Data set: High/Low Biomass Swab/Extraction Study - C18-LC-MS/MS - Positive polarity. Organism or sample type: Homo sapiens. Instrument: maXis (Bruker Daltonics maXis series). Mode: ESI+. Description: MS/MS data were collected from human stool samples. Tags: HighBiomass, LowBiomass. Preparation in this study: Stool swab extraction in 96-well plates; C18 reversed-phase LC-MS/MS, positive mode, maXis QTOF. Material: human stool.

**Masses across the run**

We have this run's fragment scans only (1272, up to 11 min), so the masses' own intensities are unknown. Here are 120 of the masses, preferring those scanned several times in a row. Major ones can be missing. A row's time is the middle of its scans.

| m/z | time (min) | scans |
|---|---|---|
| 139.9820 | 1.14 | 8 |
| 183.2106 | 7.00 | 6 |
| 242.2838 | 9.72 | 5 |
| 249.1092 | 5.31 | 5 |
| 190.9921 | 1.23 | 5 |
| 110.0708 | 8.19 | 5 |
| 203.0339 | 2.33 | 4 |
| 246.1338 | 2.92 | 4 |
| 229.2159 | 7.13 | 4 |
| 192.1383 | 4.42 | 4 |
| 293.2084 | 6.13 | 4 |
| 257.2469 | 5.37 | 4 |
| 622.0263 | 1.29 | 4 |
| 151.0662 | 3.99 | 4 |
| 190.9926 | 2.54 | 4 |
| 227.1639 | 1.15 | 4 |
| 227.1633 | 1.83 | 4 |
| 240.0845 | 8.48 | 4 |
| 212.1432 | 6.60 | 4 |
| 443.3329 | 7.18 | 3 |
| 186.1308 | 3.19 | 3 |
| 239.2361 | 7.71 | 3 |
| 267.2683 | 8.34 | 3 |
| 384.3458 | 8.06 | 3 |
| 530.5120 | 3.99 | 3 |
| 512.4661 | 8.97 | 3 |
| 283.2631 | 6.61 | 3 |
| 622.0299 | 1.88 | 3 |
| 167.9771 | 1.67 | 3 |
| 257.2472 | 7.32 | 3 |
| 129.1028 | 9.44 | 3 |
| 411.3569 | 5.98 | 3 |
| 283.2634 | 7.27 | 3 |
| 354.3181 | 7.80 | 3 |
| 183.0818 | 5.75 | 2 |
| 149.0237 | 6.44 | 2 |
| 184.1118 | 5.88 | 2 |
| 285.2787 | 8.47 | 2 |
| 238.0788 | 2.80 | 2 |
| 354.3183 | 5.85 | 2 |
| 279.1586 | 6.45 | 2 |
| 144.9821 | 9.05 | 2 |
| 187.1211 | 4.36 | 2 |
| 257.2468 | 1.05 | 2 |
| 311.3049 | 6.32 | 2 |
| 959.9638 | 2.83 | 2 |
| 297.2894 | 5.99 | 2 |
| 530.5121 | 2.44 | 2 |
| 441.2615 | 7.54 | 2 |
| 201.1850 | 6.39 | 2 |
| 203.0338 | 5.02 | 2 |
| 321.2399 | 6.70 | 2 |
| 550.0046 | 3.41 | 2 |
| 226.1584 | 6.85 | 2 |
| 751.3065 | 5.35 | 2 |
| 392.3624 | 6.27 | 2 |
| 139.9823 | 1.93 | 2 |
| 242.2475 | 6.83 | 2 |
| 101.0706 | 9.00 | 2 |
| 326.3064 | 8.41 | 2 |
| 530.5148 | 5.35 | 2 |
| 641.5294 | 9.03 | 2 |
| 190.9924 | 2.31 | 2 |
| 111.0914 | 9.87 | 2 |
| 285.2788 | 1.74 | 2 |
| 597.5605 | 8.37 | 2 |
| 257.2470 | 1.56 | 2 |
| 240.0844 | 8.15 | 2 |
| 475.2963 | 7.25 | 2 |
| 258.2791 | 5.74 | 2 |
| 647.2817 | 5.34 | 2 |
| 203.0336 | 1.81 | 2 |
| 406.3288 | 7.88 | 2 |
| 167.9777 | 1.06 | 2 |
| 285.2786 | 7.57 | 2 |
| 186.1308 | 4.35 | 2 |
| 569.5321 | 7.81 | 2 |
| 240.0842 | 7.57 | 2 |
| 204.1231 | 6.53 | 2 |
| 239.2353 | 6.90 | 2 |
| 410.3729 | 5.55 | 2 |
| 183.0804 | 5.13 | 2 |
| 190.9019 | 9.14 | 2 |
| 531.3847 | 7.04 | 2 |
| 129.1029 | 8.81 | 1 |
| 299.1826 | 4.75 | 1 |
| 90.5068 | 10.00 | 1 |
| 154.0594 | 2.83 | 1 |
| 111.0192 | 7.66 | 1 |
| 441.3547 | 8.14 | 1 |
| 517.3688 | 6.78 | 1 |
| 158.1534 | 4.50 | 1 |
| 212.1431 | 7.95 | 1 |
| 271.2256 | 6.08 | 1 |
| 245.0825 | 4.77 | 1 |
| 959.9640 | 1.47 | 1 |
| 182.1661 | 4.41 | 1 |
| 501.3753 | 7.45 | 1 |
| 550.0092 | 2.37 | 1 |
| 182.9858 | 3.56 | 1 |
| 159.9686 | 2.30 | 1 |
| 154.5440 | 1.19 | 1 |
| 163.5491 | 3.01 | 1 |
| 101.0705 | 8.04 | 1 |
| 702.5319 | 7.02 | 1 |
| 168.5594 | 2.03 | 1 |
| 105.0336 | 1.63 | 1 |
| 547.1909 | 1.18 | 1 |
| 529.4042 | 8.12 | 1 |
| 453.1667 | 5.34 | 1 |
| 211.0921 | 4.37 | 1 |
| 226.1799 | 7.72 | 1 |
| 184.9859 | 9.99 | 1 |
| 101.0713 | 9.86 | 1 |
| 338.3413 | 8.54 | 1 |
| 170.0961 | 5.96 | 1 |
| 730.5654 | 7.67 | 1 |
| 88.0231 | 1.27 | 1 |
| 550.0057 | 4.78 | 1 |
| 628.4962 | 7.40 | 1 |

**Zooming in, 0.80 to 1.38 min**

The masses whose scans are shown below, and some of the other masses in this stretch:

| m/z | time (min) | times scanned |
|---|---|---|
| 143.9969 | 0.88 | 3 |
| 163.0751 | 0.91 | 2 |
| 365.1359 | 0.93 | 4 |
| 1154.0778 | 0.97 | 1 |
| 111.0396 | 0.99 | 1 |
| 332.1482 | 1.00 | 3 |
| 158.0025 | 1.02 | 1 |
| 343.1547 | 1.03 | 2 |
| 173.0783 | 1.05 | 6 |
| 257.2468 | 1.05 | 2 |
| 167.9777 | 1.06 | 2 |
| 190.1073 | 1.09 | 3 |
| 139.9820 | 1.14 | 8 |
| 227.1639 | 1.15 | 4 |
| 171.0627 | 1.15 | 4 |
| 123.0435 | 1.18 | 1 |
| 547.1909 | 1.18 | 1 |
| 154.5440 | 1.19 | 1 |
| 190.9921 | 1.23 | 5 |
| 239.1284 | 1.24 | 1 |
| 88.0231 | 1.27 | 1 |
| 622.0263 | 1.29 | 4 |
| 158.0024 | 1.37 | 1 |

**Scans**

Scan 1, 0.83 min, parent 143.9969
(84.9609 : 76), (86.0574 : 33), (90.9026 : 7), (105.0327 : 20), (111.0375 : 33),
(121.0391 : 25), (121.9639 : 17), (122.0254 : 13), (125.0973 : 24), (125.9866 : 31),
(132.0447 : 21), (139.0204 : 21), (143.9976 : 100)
Neutral losses: H2O to 125.9866. Formula: undetermined. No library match.

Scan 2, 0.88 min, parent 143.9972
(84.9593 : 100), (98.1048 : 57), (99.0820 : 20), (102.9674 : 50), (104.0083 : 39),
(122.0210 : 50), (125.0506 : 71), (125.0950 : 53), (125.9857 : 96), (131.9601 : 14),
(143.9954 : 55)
Neutral losses: H2O to 125.9857. Formula: undetermined. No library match.

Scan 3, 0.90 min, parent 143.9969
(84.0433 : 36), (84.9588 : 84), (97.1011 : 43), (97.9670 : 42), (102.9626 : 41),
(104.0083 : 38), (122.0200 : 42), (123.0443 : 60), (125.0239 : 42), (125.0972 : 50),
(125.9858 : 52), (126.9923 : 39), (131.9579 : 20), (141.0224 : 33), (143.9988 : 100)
Neutral losses: H2O to 125.9858. Formula: undetermined. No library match.

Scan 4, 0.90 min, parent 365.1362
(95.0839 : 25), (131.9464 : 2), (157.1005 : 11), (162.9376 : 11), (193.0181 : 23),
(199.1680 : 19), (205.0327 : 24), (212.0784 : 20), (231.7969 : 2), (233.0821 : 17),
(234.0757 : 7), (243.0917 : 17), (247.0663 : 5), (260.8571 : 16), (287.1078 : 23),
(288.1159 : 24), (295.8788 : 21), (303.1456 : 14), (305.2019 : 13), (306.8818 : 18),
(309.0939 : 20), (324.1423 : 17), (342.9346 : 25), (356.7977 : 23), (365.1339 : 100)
The ion is C20H22NaO5+. This ion alone may not settle the call. Some main peaks are unassigned, so the spectrum may be mixed.

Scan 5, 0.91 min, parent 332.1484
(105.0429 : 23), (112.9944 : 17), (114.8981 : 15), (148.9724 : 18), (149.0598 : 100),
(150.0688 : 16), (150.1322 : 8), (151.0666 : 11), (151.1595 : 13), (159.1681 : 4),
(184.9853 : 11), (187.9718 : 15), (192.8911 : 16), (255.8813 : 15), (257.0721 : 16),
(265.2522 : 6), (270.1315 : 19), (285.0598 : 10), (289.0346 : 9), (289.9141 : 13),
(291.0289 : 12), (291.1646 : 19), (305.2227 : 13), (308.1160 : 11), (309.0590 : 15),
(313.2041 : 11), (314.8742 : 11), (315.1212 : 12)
The ion is C18H22NO5+. This scan alone may not settle the call. Some main peaks are unassigned, so the spectrum may be mixed.

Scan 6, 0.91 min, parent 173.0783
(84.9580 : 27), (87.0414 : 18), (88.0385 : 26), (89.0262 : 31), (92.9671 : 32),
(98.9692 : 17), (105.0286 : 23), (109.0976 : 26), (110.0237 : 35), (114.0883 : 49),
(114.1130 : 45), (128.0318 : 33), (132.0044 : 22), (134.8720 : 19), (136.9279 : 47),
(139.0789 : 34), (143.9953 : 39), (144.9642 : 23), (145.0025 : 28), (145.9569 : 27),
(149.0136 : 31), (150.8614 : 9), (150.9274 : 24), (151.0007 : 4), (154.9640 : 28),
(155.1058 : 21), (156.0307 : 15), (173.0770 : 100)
Formula: undetermined. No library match.

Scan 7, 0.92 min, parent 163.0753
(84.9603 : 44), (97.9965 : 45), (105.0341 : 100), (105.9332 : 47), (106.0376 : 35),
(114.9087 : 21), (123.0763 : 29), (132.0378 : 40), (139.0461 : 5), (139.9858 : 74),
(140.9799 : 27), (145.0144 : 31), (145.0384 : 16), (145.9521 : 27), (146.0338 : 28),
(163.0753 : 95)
Ion formula probably C10H11O2+. This scan alone may not settle the call. Some main peaks are unassigned, so the spectrum may be mixed.

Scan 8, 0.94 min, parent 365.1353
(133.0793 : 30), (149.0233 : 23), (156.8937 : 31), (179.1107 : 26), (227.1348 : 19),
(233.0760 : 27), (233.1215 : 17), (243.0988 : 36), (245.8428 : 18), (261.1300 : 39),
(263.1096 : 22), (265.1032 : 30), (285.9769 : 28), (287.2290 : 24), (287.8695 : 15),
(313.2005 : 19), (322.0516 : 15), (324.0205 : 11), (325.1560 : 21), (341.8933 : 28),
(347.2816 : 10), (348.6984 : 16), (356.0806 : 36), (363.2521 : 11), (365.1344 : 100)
The ion is C20H22NaO5+. This ion alone may not settle the call. Some main peaks are unassigned, so the spectrum may be mixed.

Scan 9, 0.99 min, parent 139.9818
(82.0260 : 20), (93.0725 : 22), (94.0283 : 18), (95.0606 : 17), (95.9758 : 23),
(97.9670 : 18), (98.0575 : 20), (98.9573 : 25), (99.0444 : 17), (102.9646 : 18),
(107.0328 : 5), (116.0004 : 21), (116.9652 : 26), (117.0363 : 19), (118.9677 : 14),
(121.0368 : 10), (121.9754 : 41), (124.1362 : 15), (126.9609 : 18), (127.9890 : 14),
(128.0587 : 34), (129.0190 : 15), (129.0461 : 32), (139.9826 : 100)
Formula: undetermined. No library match.

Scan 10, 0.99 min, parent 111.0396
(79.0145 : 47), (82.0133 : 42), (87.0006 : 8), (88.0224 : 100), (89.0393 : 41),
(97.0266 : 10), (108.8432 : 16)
Neutral losses: CH4O to 79.0145. Formula: undetermined. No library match.

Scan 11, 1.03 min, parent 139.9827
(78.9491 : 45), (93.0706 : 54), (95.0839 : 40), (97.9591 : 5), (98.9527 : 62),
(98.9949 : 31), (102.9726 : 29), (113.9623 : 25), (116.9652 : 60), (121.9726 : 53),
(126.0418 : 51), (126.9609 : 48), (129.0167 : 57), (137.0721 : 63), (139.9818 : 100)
Likely inorganic or metal-containing ion. This scan alone may not settle the call.

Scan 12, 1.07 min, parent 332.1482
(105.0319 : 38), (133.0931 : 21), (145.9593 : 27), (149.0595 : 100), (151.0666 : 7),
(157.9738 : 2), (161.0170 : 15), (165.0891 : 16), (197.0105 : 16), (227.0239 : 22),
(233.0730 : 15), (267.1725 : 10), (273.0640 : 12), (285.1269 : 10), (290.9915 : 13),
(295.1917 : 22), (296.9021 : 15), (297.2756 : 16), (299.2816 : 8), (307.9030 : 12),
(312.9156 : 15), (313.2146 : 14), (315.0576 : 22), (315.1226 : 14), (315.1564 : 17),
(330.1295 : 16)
Ion formula probably C18H22NO5+. This scan alone may not settle the call. Some main peaks are unassigned, so the spectrum may be mixed.

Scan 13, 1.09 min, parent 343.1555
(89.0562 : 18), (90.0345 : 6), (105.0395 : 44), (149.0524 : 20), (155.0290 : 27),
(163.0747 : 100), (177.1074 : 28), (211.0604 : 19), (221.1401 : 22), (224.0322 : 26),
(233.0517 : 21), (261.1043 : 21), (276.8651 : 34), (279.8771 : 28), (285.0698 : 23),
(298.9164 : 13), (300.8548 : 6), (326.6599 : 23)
Ion formula probably C20H23O5+. This scan alone may not settle the call. Some main peaks are unassigned, so the spectrum may be mixed.

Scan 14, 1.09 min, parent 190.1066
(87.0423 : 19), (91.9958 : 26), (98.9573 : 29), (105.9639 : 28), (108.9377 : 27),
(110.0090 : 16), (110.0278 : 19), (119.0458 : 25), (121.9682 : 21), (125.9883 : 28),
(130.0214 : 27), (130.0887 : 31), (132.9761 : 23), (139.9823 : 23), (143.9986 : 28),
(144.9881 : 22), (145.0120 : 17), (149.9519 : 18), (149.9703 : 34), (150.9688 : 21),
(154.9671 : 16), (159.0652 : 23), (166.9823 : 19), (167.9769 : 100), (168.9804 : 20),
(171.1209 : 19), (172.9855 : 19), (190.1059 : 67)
Ion formula probably C8H16NO4+. This scan alone may not settle the call. Some main peaks are unassigned, so the spectrum may be mixed.

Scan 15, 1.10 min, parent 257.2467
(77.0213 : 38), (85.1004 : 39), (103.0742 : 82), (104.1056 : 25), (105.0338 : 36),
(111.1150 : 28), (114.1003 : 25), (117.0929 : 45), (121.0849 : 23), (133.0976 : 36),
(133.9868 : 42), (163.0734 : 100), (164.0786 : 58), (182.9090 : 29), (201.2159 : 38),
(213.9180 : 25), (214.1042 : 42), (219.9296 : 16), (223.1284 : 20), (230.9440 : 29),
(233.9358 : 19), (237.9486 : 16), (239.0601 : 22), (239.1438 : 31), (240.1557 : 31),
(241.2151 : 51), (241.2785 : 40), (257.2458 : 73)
Ion formula probably C16H33O2+. This scan alone may not settle the call. Some main peaks are unassigned, so the spectrum may be mixed.

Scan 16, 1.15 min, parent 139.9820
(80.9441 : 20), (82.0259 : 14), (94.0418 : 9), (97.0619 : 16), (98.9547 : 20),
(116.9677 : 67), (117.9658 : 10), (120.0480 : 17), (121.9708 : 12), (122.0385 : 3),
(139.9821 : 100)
Likely inorganic or metal-containing ion.

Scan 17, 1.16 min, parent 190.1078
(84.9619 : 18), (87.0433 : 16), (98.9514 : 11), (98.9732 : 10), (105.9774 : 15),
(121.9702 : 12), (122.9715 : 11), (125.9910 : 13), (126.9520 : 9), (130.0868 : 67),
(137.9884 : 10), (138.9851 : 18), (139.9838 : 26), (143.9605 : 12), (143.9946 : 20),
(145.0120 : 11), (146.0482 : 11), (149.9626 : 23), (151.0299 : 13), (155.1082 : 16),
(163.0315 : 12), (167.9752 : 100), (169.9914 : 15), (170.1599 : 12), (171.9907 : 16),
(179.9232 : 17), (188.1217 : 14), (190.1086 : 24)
Ion formula probably C8H16NO4+. Some main peaks are unassigned, so the spectrum may be mixed.

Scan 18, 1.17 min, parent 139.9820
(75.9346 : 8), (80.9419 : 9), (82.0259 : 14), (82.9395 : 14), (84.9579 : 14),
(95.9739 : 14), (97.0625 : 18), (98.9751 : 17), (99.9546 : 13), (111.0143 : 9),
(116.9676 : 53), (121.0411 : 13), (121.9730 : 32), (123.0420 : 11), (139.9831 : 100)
Likely inorganic or metal-containing ion. This scan alone may not settle the call.

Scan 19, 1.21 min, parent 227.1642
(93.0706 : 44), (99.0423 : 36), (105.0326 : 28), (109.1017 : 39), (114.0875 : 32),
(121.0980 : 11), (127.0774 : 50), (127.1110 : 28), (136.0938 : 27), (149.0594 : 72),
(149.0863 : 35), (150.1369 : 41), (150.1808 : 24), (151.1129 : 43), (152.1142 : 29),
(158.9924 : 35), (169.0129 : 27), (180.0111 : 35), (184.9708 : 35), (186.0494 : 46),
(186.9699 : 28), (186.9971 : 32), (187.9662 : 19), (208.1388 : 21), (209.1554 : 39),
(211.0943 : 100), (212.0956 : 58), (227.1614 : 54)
Fragments with one fitting formula: 151.1129 C10H15O+, 109.1017 C8H13+, 93.0706 C7H9+. Formula: undetermined. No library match.

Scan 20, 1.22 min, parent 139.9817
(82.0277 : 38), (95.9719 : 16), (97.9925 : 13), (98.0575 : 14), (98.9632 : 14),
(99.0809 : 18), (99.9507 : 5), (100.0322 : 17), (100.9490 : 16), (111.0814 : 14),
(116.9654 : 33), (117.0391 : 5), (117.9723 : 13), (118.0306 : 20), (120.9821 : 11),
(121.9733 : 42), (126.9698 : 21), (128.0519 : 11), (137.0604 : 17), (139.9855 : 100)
Likely inorganic or metal-containing ion. This scan alone may not settle the call.

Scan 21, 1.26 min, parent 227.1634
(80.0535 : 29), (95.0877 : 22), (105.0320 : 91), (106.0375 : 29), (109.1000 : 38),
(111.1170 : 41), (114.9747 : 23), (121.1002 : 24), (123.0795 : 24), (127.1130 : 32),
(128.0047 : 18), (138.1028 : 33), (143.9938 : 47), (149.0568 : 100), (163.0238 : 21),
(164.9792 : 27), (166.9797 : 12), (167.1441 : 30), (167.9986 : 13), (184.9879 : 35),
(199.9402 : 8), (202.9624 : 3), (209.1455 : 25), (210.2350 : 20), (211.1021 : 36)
Ion formula probably C13H23O3+. This scan alone may not settle the call. Some main peaks are unassigned, so the spectrum may be mixed.

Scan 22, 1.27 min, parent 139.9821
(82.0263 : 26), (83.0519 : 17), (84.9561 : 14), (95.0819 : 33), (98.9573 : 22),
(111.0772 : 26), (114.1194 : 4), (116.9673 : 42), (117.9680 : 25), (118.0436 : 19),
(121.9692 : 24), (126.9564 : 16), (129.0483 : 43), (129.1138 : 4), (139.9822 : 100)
Likely inorganic or metal-containing ion. This scan alone may not settle the call.

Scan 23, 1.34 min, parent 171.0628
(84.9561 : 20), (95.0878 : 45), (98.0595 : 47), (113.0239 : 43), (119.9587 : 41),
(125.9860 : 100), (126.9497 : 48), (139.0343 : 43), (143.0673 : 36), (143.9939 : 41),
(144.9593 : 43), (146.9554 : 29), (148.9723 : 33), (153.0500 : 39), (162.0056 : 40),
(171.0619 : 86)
Neutral losses: CO to 143.0673. Fragments with one fitting formula: 113.0239 C5H5O3+. Formula: undetermined. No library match.

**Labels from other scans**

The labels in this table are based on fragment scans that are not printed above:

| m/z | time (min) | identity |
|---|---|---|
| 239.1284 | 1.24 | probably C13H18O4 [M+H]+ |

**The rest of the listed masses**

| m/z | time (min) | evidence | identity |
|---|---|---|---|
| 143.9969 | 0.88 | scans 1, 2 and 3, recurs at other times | unknown (perhaps background, or a peak's tail) |
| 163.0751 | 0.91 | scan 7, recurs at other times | tentatively C10H11O2+ (the spectrum may be mixed) (perhaps background, or a peak's tail) |
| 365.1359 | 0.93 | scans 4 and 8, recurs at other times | probably C20H22NaO5+ (the spectrum may be mixed) (perhaps background, or a peak's tail) |
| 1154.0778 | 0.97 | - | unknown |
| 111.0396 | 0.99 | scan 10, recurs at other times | unknown (perhaps background, or a peak's tail) |
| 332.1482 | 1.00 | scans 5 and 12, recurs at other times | probably C18H22NO5+ (the spectrum may be mixed) (perhaps background, or a peak's tail) |
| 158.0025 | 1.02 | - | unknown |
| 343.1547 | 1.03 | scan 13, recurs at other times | tentatively C20H23O5+ (the spectrum may be mixed) (perhaps background, or a peak's tail) |
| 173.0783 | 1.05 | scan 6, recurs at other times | unknown (perhaps background, or a peak's tail) |
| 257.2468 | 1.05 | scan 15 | tentatively C16H33O2+ (the spectrum may be mixed) |
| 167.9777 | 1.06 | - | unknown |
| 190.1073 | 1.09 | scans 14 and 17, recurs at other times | tentatively C8H16NO4+ (the spectrum may be mixed) (perhaps background, or a peak's tail) |
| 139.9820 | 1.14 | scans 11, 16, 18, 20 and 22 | probably an inorganic or metal-containing ion |
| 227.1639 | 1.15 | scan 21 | tentatively C13H23O3+ (the spectrum may be mixed) |
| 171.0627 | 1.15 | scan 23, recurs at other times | unknown (perhaps background, or a peak's tail) |
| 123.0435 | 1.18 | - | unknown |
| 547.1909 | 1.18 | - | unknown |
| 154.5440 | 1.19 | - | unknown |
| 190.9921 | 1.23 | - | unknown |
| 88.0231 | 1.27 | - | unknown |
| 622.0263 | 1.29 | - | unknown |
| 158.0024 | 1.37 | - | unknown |